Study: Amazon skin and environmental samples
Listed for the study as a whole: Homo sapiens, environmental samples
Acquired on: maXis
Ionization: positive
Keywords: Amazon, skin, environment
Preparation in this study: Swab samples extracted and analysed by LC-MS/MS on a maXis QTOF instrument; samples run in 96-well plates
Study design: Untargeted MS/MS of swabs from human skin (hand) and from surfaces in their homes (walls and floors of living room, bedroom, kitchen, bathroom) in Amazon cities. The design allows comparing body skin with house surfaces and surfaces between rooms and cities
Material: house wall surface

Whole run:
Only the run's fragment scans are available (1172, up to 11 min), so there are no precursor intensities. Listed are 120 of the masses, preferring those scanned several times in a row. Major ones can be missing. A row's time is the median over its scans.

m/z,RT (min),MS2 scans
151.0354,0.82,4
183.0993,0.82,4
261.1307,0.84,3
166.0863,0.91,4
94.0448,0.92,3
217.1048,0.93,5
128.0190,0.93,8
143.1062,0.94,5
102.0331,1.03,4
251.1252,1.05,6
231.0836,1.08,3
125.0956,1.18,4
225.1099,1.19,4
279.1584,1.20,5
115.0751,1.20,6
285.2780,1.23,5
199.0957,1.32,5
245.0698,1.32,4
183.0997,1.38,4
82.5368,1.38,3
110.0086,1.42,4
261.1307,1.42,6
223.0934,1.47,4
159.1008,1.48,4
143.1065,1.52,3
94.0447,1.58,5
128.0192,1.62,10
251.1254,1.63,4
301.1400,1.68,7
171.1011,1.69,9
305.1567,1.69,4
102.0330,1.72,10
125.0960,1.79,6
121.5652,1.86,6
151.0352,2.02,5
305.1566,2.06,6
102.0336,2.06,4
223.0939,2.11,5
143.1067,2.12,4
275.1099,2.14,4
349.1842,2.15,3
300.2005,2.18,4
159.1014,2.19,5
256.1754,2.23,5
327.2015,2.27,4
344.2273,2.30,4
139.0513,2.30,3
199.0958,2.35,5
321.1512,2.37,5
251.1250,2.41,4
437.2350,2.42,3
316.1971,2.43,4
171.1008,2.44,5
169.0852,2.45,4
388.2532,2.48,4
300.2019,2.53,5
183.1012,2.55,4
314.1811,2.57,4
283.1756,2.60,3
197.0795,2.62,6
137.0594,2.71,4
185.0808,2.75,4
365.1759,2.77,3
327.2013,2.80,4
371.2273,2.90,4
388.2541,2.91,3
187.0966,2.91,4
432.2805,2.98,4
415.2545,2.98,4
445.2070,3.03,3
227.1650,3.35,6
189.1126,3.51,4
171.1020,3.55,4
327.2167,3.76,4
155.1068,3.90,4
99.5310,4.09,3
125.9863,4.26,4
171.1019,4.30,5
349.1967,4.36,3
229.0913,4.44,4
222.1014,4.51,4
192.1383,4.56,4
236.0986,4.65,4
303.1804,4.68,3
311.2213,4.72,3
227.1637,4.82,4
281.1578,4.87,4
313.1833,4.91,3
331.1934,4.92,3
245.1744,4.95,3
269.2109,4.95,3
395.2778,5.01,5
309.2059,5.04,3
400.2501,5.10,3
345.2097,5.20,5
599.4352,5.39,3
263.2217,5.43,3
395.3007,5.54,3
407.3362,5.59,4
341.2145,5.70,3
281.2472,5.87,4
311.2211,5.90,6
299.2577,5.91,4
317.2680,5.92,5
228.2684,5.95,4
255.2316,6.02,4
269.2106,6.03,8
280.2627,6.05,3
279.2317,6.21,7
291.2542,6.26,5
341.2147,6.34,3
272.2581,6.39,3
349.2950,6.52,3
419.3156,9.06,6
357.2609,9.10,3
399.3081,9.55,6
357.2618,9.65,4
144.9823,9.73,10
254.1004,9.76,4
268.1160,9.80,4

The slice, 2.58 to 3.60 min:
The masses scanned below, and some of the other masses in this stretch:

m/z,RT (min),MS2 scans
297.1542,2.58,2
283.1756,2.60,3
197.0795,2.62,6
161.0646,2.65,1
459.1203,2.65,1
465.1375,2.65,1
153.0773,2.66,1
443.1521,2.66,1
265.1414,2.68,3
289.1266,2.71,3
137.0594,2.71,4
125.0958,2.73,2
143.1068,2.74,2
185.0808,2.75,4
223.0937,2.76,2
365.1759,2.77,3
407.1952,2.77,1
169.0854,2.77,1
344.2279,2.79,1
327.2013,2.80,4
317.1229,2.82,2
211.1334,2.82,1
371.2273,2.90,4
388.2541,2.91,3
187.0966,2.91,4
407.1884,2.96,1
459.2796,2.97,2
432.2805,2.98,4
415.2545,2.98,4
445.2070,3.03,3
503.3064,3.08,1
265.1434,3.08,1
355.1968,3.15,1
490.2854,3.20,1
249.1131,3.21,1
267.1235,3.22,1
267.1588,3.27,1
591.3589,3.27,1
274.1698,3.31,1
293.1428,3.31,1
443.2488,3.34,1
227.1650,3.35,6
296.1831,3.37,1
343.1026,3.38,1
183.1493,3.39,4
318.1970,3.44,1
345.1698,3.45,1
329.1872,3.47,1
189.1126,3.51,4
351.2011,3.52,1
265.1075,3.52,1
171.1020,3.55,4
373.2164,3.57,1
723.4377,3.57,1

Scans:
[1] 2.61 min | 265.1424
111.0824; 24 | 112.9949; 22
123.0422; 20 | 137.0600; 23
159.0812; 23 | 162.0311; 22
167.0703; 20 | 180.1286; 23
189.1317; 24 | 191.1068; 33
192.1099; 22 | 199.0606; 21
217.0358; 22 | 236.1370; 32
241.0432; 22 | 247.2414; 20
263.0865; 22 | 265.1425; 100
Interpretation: The ion is C15H21O4+. This scan alone may not settle the call. Some main peaks are unassigned, so the spectrum may be mixed.

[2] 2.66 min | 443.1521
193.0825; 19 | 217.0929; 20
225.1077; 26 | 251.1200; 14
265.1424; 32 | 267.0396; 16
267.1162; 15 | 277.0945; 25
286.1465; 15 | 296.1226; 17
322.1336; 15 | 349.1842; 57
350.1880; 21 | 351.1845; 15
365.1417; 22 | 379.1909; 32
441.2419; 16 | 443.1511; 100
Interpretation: Candidate ion formulas, none certain: C20H28KN4O3S+, score 0.77. If right, neutral C20H28N4O3S, [M+K]+. Under C20H28KN4O3S+: assigned ions: 379.1909 C20H28KN4O+, 296.1226 C17H18N3S+, 286.1465 C14H24NO3S+, 277.0945 C12H18KN2O3+, 265.1424 C11H22KN4O+, 225.1077 C11H22KS+. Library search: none.

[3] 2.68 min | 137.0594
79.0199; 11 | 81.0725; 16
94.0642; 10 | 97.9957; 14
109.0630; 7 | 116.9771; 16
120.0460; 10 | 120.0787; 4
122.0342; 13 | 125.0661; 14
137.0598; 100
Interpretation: The ion is C8H9O2+. This scan alone may not settle the call.

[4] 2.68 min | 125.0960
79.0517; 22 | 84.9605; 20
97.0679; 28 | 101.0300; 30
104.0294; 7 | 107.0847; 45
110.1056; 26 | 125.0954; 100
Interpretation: The ion is C8H13O+.

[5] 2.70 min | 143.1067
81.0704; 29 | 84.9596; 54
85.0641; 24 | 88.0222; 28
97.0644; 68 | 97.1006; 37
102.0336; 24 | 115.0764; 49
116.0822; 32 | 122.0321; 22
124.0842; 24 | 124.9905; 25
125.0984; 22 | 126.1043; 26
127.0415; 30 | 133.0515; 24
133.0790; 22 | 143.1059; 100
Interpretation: Likely formula C8H14O2 ([M+H]+, ion C8H15O2+).

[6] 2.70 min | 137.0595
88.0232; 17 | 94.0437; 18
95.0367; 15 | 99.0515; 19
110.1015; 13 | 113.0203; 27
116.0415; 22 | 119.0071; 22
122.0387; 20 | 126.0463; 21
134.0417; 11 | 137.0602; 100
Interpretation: Best ion formula, uncertain: C8H9O2+. This scan alone may not settle the call. Some main peaks are unassigned, so the spectrum may be mixed.

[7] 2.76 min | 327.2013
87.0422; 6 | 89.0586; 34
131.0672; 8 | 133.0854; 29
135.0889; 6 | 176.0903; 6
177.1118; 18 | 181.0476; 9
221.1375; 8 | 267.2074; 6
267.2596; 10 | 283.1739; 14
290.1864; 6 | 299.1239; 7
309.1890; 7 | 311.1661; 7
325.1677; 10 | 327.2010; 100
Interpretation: Best ion formula, uncertain: C14H31O8+.

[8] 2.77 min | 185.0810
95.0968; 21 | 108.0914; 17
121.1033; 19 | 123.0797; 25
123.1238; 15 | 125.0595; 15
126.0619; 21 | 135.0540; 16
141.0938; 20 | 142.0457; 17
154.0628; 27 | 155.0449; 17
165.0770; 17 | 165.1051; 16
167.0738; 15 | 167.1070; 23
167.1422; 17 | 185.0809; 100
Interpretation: The ion is C9H13O4+. Some main peaks are unassigned, so the spectrum may be mixed.

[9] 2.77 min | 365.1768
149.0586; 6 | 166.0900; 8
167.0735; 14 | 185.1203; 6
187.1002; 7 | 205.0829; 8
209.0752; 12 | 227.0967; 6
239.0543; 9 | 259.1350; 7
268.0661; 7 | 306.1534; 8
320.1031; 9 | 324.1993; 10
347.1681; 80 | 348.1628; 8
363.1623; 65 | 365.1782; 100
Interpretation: Formula only (level 4): C21H21FN4O, [M+H]+.
Peak formulas, by exact mass: 166.0900: C9H11FN2+•; 167.0735: C7H8FN4+ loss of C14H14O; 185.1203: C8H14FN4+ loss of C13H8O; 187.1002: C7H12FN4O+ loss of C14H10; 209.0752: C15H10F+ loss of C6H12N4O; 227.0967: C14H12FN2+ loss of C7H10N2O; 259.1350: C14H16FN4+ loss of C7H6O; 347.1681: C21H20FN4+ loss of H2O; 365.1782: C21H22FN4O+ precursor

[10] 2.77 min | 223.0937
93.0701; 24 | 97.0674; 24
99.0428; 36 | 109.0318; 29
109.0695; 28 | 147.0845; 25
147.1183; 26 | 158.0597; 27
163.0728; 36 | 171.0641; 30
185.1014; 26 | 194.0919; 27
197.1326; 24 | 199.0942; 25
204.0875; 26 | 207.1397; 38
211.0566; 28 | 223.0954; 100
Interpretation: Best ion formula, uncertain: C10H16NaO4+. This scan alone may not settle the call. Some main peaks are unassigned, so the spectrum may be mixed.

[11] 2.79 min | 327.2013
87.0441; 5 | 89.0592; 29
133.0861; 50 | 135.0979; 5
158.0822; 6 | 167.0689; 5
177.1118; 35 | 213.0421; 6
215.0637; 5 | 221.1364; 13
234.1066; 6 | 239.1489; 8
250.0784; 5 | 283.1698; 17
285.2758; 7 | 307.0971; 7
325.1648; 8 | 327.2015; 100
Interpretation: [M+H]+ of C14H30O8; best candidate, uncertain: heptaethylene glycol, OCCOCCOCCOCCOCCOCCOCCO. Confidence 0.62. Likely class: Organooxygen compounds.
Peak formulas, by exact mass: 87.0441: C4H7O2+; 89.0592: C4H9O2+; 133.0861: C6H13O3+ loss of C8H18O5; 177.1118: C8H17O4+ loss of C6H14O4; 239.1489: C10H23O6+ loss of C4H8O2; 327.2015: C14H31O8+ precursor
Possible structures for C14H30O8 [M+H]+ (probability): heptaethylene glycol, OCCOCCOCCOCCOCCOCCOCCO (62%); CCOC(O)COCCOCCOCCOCCOCCO (3%); something else (35%)

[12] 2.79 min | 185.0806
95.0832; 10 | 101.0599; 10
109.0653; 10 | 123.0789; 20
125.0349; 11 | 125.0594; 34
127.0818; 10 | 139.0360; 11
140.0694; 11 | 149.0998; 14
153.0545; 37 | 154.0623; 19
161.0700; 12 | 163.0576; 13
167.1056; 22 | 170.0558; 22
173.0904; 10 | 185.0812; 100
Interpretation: The ion is C9H13O4+. Possibly formed in the source.

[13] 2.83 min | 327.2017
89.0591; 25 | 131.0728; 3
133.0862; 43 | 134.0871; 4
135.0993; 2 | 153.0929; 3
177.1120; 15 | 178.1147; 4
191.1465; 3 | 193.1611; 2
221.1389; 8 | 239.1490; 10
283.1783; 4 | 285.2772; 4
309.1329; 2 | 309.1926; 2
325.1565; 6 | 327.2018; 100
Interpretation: [M+H]+ of C14H30O8: heptaethylene glycol, OCCOCCOCCOCCOCCOCCOCCO, or an isomer much like it. Confidence 0.93. Likely class: Organooxygen compounds.
Peak formulas, by exact mass: 89.0591: C4H9O2+; 133.0862: C6H13O3+ loss of C8H18O5; 177.1120: C8H17O4+ loss of C6H14O4; 221.1389: C10H21O5+ loss of C4H10O3; 239.1490: C10H23O6+ loss of C4H8O2; 309.1926: C14H29O7+ loss of H2O; 327.2018: C14H31O8+ precursor
Possible structures for C14H30O8 [M+H]+ (probability): heptaethylene glycol, OCCOCCOCCOCCOCCOCCOCCO (45%); something else (55%)

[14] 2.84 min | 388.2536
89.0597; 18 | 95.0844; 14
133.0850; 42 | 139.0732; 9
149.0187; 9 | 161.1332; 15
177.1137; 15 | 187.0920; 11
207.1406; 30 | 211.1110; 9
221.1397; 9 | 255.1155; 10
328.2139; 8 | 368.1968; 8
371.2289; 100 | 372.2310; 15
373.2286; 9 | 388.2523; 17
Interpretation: Likely Octaethylene glycol, OCCOCCOCCOCCOCCOCCOCCOCCO (C16H34O9, [M+NH4]+). Confidence 0.85.
Peak formulas, by exact mass: 89.0597: C4H9O2+; 133.0850: C6H13O3+; 161.1332: C12H17+; 177.1137: C11H15NO+•; 211.1110: C15H15O+; 371.2289: C16H35O9+ loss of NH3; 388.2523: C16H38NO9+ precursor
Possible structures for C16H34O9 [M+NH4]+ (probability): Octaethylene glycol, OCCOCCOCCOCCOCCOCCOCCOCCO (85%); something else (15%)

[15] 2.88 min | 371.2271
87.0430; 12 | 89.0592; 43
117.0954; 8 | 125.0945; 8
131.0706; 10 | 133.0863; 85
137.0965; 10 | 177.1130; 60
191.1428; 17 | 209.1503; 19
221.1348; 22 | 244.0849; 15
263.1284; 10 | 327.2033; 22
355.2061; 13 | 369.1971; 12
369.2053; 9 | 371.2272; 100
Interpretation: Appears at about the same time as scan 14, and together they fit one molecule, C16H34O9, as [M+NH4]+ there and [M+H]+ here. The ion is then C16H35O9+.
Peak formulas, by exact mass: 87.0430: C4H7O2+; 89.0592: C4H9O2+; 131.0706: C6H11O3+; 133.0863: C6H13O3+; 137.0965: C9H13O+; 177.1130: C8H17O4+ loss of C8H18O5; 191.1428: C13H19O+; 327.2033: C14H31O8+ loss of C2H4O; 371.2272: C16H35O9+ precursor

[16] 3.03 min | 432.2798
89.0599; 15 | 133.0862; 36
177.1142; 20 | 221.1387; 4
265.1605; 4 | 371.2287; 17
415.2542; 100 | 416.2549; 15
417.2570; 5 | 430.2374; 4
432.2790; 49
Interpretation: Likely Nonaethylene glycol, OCCOCCOCCOCCOCCOCCOCCOCCOCCO (C18H38O10, [M+NH4]+). Confidence 0.85. Likely class: Organooxygen compounds.
Peak formulas, by exact mass: 89.0599: C4H9O2+; 133.0862: C6H13O3+; 177.1142: C11H15NO+•; 221.1387: C10H21O5+; 371.2287: C16H35O9+ loss of C2H7NO; 415.2542: C18H39O10+ loss of NH3; 432.2790: C18H42NO10+ precursor
Possible structures for C18H38O10 [M+NH4]+ (probability): Nonaethylene glycol, OCCOCCOCCOCCOCCOCCOCCOCCOCCO (85%); something else (15%)

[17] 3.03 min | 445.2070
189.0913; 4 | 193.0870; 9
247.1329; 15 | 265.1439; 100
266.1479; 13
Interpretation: C21H32O10, [M+H]+: CC(C=CC1(O)C2(C)COC1(C)CC(OC1OC(CO)C(O)C(O)C1O)C2)=CC(=O)O or an isomer (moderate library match). Compound class: Lipids and lipid-like molecules > Prenol lipids.
Peak formulas, by exact mass: 193.0870: C11H13O3+; 247.1329: C15H19O3+ loss of C6H14O7; 265.1439: C15H21O4+ loss of C6H12O6

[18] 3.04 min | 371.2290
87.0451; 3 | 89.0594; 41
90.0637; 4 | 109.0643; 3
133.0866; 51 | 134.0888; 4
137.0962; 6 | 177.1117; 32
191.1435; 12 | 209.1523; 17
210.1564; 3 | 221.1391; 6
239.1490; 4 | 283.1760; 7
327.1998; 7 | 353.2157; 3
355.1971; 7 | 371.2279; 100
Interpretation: This mass peaks at the same time as that of scan 14, and together they fit one molecule, C16H34O9, as [M+NH4]+ there and [M+H]+ here. That would make the ion C16H35O9+.
Peak formulas, by exact mass: 87.0451: C4H7O2+; 89.0594: C4H9O2+; 109.0643: C7H9O+; 133.0866: C6H13O3+; 137.0962: C9H13O+; 177.1117: C8H17O4+ loss of C8H18O5; 191.1435: C13H19O+; 209.1523: C13H21O2+; 221.1391: C10H21O5+ loss of C6H14O4; 239.1490: C10H23O6+ loss of C6H12O3; 283.1760: C12H27O7+ loss of C4H8O2; 327.1998: C14H31O8+ loss of C2H4O; 353.2157: C16H33O8+ loss of H2O; 355.1971: C15H31O9+ loss of CH4; 371.2279: C16H35O9+ precursor

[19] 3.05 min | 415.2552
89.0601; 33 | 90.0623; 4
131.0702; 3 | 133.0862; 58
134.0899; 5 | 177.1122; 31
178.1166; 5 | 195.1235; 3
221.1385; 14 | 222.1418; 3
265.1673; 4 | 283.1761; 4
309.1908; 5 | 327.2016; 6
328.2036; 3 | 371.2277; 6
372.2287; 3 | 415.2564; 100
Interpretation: Elutes with scan 16, and the two masses fit one molecule, C18H38O10, as [M+NH4]+ there and [M+H]+ here. That would make the ion C18H39O10+.
Peak formulas, by exact mass: 89.0601: C4H9O2+; 131.0702: C6H11O3+; 133.0862: C6H13O3+; 177.1122: C8H17O4+; 195.1235: C8H19O5+; 221.1385: C10H21O5+ loss of C8H18O5; 283.1761: C12H27O7+ loss of C6H12O3; 309.1908: C14H29O7+ loss of C4H10O3; 327.2016: C14H31O8+ loss of C4H8O2; 371.2277: C16H35O9+ loss of C2H4O; 415.2564: C18H39O10+ precursor

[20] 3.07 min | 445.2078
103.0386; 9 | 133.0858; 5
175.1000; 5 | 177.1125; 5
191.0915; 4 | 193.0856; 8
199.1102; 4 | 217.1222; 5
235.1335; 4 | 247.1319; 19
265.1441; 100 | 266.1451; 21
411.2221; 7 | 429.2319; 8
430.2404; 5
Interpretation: C21H32O10, [M+H]+: CC(C=CC1(O)C2(C)COC1(C)CC(OC1OC(CO)C(O)C(O)C1O)C2)=CC(=O)O or an isomer (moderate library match). Class: Prenol lipids.
Peak formulas, by exact mass: 193.0856: C11H13O3+; 217.1222: C14H17O2+; 235.1335: C14H19O3+; 247.1319: C15H19O3+ loss of C6H14O7; 265.1441: C15H21O4+ loss of C6H12O6

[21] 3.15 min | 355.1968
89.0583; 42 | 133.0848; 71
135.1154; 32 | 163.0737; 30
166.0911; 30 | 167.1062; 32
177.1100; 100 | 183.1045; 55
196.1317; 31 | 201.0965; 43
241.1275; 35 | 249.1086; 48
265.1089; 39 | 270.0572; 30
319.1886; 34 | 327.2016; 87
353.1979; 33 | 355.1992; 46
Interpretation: Neutral losses: CO to 327.2016. No confident formula. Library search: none.

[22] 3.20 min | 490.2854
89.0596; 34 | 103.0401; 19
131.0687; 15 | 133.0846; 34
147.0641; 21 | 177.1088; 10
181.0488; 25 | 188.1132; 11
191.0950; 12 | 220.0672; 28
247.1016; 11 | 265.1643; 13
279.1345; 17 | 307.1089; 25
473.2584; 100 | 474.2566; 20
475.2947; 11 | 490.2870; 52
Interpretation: Neutral losses: NH3 to 473.2584. Low-mass fragments fit 89.0596 C4H9O2+. No confident formula. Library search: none.

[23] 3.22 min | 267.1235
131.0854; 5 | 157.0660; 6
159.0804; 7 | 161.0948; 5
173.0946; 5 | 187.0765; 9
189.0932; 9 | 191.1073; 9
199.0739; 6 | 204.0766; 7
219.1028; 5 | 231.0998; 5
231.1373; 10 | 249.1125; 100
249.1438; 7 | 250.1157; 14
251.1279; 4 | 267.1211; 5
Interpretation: Best ion formula, uncertain: C14H19O5+. Another ion of the same compound would help confirm this. Confidence 0.90.
Peak formulas, by exact mass: 131.0854: C10H11+ loss of C4H8O5; 159.0804: C11H11O+ loss of C3H8O4; 187.0765: C12H11O2+; 191.1073: C12H15O2+ loss of C2H4O3; 219.1028: C13H15O3+ loss of CH4O2; 249.1125: C14H17O4+ loss of H2O; 267.1211: C14H19O5+ precursor

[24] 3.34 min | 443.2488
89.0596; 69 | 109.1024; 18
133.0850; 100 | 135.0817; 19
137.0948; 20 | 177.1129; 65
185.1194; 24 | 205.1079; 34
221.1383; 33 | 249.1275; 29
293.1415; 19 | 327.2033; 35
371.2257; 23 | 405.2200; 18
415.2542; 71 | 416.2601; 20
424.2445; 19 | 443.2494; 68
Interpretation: Likely formula C19H38O11 ([M+H]+, ion C19H39O11+).

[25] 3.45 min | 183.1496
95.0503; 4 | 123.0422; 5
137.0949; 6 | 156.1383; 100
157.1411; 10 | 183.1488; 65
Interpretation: Likely formula C10H18N2O ([M+H]+, ion C10H19N2O+). Confidence 0.91.
Peak formulas, by exact mass: 156.1383: C9H18NO+ loss of HCN; 183.1488: C10H19N2O+ precursor
Possible structures for C10H18N2O [M+H]+ (probability): 2-methyl-2-(oxolan-2-ylmethylamino)butanenitrile, CCC(C)(C#N)NCC1CCCO1 (4%); 2-(oxolan-2-ylmethylamino)pentanenitrile, CCCC(C#N)NCC1CCCO1 (3%); CN(CC1CCCO1)C(C)(C)C#N (3%); something else (90%)

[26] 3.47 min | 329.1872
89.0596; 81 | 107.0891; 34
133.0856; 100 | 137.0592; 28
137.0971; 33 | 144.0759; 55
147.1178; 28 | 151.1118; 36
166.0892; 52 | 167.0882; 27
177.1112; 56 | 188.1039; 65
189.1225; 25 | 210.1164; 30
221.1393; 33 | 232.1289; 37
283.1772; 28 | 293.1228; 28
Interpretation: Low-mass fragments fit 147.1178 C11H15+, 137.0971 C9H13O+, 89.0596 C4H9O2+. No confident formula. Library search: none.

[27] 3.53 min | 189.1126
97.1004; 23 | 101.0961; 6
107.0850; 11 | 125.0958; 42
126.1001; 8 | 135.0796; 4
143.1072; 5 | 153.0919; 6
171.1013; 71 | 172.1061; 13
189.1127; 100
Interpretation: [M+H]+ of Azelaic acid (C9H16O4); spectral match. O=C(O)CCCCCCCC(=O)O. Class: Lipids and lipid-like molecules > Fatty Acyls.
Peak formulas, by exact mass: 97.1004: C7H13+ loss of C2H4O4; 101.0961: C6H13O+ loss of C3H4O3; 107.0850: C8H11+; 125.0958: C8H13O+ loss of CH2O2 + H2O; 135.0796: C9H11O+ loss of 3 H2O; 143.1072: C8H15O2+ loss of CH2O2; 153.0919: C9H13O2+ loss of 2 H2O; 171.1013: C9H15O3+ loss of H2O; 189.1127: C9H17O4+ precursor

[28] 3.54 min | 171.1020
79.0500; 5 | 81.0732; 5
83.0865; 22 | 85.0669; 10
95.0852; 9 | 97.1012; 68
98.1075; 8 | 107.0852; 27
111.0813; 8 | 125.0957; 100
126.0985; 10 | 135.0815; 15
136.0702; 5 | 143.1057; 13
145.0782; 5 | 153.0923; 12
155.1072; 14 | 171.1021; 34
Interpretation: Elutes with scan 27, and together they fit one molecule, C9H16O4, as [M+H]+ there and [M+H-H2O]+ here. That would make the ion C9H15O3+.
Peak formulas, by exact mass: 83.0865: C6H11+ loss of C3H4O3; 95.0852: C7H11+ loss of C2H4O3; 97.1012: C7H13+ loss of C2H2O3; 107.0852: C8H11+ loss of CH2O2 + H2O; 111.0813: C7H11O+ loss of C2H4O2; 125.0957: C8H13O+ loss of CH2O2; 135.0815: C9H11O+ loss of 2 H2O; 143.1057: C8H15O2+ loss of CO; 171.1021: C9H15O3+ precursor

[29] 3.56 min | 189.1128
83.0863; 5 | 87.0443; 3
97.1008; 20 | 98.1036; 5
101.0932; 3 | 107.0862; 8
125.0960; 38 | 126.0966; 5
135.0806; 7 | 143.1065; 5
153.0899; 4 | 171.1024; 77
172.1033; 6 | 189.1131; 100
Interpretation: Putatively Azelaic acid (C9H16O4, [M+H]+): O=C(O)CCCCCCCC(=O)O Shorthand FA 9:1;O2. Regioisomers cannot be ruled out by MS2. Class: Fatty Acyls.
Peak formulas, by exact mass: 83.0863: C6H11+ loss of C3H6O4; 97.1008: C7H13+ loss of C2H4O4; 107.0862: C8H11+; 125.0960: C8H13O+ loss of CH2O2 + H2O; 135.0806: C9H11O+ loss of 3 H2O; 143.1065: C8H15O2+ loss of CH2O2; 171.1024: C9H15O3+ loss of H2O; 189.1131: C9H17O4+ precursor

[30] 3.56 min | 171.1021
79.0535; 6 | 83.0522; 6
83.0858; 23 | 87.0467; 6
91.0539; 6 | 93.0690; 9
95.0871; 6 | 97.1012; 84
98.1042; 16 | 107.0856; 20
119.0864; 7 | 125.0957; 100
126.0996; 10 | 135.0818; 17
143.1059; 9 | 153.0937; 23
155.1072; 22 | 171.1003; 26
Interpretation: Comes out with scan 27, and together they fit one molecule, C9H16O4, as [M+H]+ there and [M+H-H2O]+ here. So this ion is probably C9H15O3+.
Peak formulas, by exact mass: 79.0535: C6H7+ loss of C3H8O3; 83.0858: C6H11+ loss of C3H4O3; 91.0539: C7H7+; 93.0690: C7H9+ loss of C2H6O3; 97.1012: C7H13+ loss of C2H2O3; 107.0856: C8H11+ loss of CH2O2 + H2O; 125.0957: C8H13O+ loss of CH2O2; 143.1059: C8H15O2+ loss of CO; 171.1003: C9H15O3+ precursor

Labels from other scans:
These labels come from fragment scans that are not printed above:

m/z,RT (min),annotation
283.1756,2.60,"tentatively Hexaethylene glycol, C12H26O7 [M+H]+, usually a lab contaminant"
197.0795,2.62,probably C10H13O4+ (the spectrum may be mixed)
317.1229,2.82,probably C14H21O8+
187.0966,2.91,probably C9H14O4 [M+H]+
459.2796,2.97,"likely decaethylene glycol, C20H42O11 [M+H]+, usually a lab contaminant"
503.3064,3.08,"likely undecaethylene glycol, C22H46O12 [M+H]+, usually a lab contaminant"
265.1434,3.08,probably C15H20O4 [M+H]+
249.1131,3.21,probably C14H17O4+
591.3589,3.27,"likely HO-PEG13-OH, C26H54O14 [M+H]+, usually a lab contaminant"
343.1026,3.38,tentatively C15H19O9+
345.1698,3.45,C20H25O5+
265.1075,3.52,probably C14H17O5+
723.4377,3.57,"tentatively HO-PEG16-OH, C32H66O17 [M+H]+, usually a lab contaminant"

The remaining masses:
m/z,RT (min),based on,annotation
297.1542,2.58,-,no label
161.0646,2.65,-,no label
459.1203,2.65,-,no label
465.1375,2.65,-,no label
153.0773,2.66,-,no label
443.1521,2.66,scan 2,no label
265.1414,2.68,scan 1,probably C15H21O4+ (the spectrum may be mixed)
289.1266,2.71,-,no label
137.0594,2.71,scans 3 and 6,probably C8H9O2+
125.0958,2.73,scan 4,probably C8H13O+
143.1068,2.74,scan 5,probably C8H14O2 [M+H]+
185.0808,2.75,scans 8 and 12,probably C9H13O4+ (the spectrum may be mixed)
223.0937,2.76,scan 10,tentatively C10H16NaO4+ (the spectrum may be mixed)
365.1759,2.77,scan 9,probably C21H21FN4O [M+H]+
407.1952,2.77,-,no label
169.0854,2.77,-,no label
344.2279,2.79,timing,"probably [M+NH4]+ of the molecule that gives 327.2013 (heptaethylene glycol or an isomer), usually a lab contaminant"
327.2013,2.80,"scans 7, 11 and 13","heptaethylene glycol or an isomer, C14H30O8 [M+H]+, usually a lab contaminant"
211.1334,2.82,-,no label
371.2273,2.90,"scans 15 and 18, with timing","probably [M+H]+ of the molecule that gives 388.2541 (likely Octaethylene glycol), usually a lab contaminant"
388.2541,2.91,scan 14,"likely Octaethylene glycol, C16H34O9 [M+NH4]+, usually a lab contaminant"
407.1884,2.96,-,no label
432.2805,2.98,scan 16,"likely Nonaethylene glycol, C18H38O10 [M+NH4]+, usually a lab contaminant"
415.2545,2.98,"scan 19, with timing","probably [M+H]+ of the molecule that gives 432.2805 (likely Nonaethylene glycol), usually a lab contaminant"
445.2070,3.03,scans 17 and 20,"tentatively CC(C=CC1(O)C2(C)COC1(C)CC(OC1OC(CO)C(O)C(O)C1O)C2)=CC(=O)O or an isomer, C21H32O10 [M+H]+"
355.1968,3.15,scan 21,no label
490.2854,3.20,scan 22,no label
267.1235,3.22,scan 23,tentatively C14H19O5+
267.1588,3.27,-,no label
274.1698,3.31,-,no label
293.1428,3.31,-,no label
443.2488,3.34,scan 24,probably C19H38O11 [M+H]+
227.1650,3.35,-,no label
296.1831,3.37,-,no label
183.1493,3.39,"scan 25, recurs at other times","probably C10H18N2O [M+H]+ (perhaps background, or a peak's tail)"
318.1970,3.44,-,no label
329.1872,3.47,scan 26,no label
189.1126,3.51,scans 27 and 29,"putatively Azelaic acid, C9H16O4 [M+H]+"
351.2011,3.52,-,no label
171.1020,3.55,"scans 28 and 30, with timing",probably [M+H-H2O]+ of the molecule that gives 189.1126 (putatively Azelaic acid)
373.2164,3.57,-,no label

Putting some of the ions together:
- At 2.80 min, 2 masses probably come from one molecule, heptaethylene glycol or an isomer (C14H30O8), usually a lab contaminant: 327.2013 [M+H]+ and 344.2279 [M+NH4]+.
- At 2.91 min, 2 masses probably come from one molecule, likely Octaethylene glycol (C16H34O9), usually a lab contaminant: 388.2541 [M+NH4]+ and 371.2273 [M+H]+.
- At 2.98 min, 2 masses probably come from one molecule, likely Nonaethylene glycol (C18H38O10), usually a lab contaminant: 432.2805 [M+NH4]+ and 415.2545 [M+H]+.
- At 3.51 min, 2 masses probably come from one molecule, putatively Azelaic acid (C9H16O4): 189.1126 [M+H]+ and 171.1020 [M+H-H2O]+.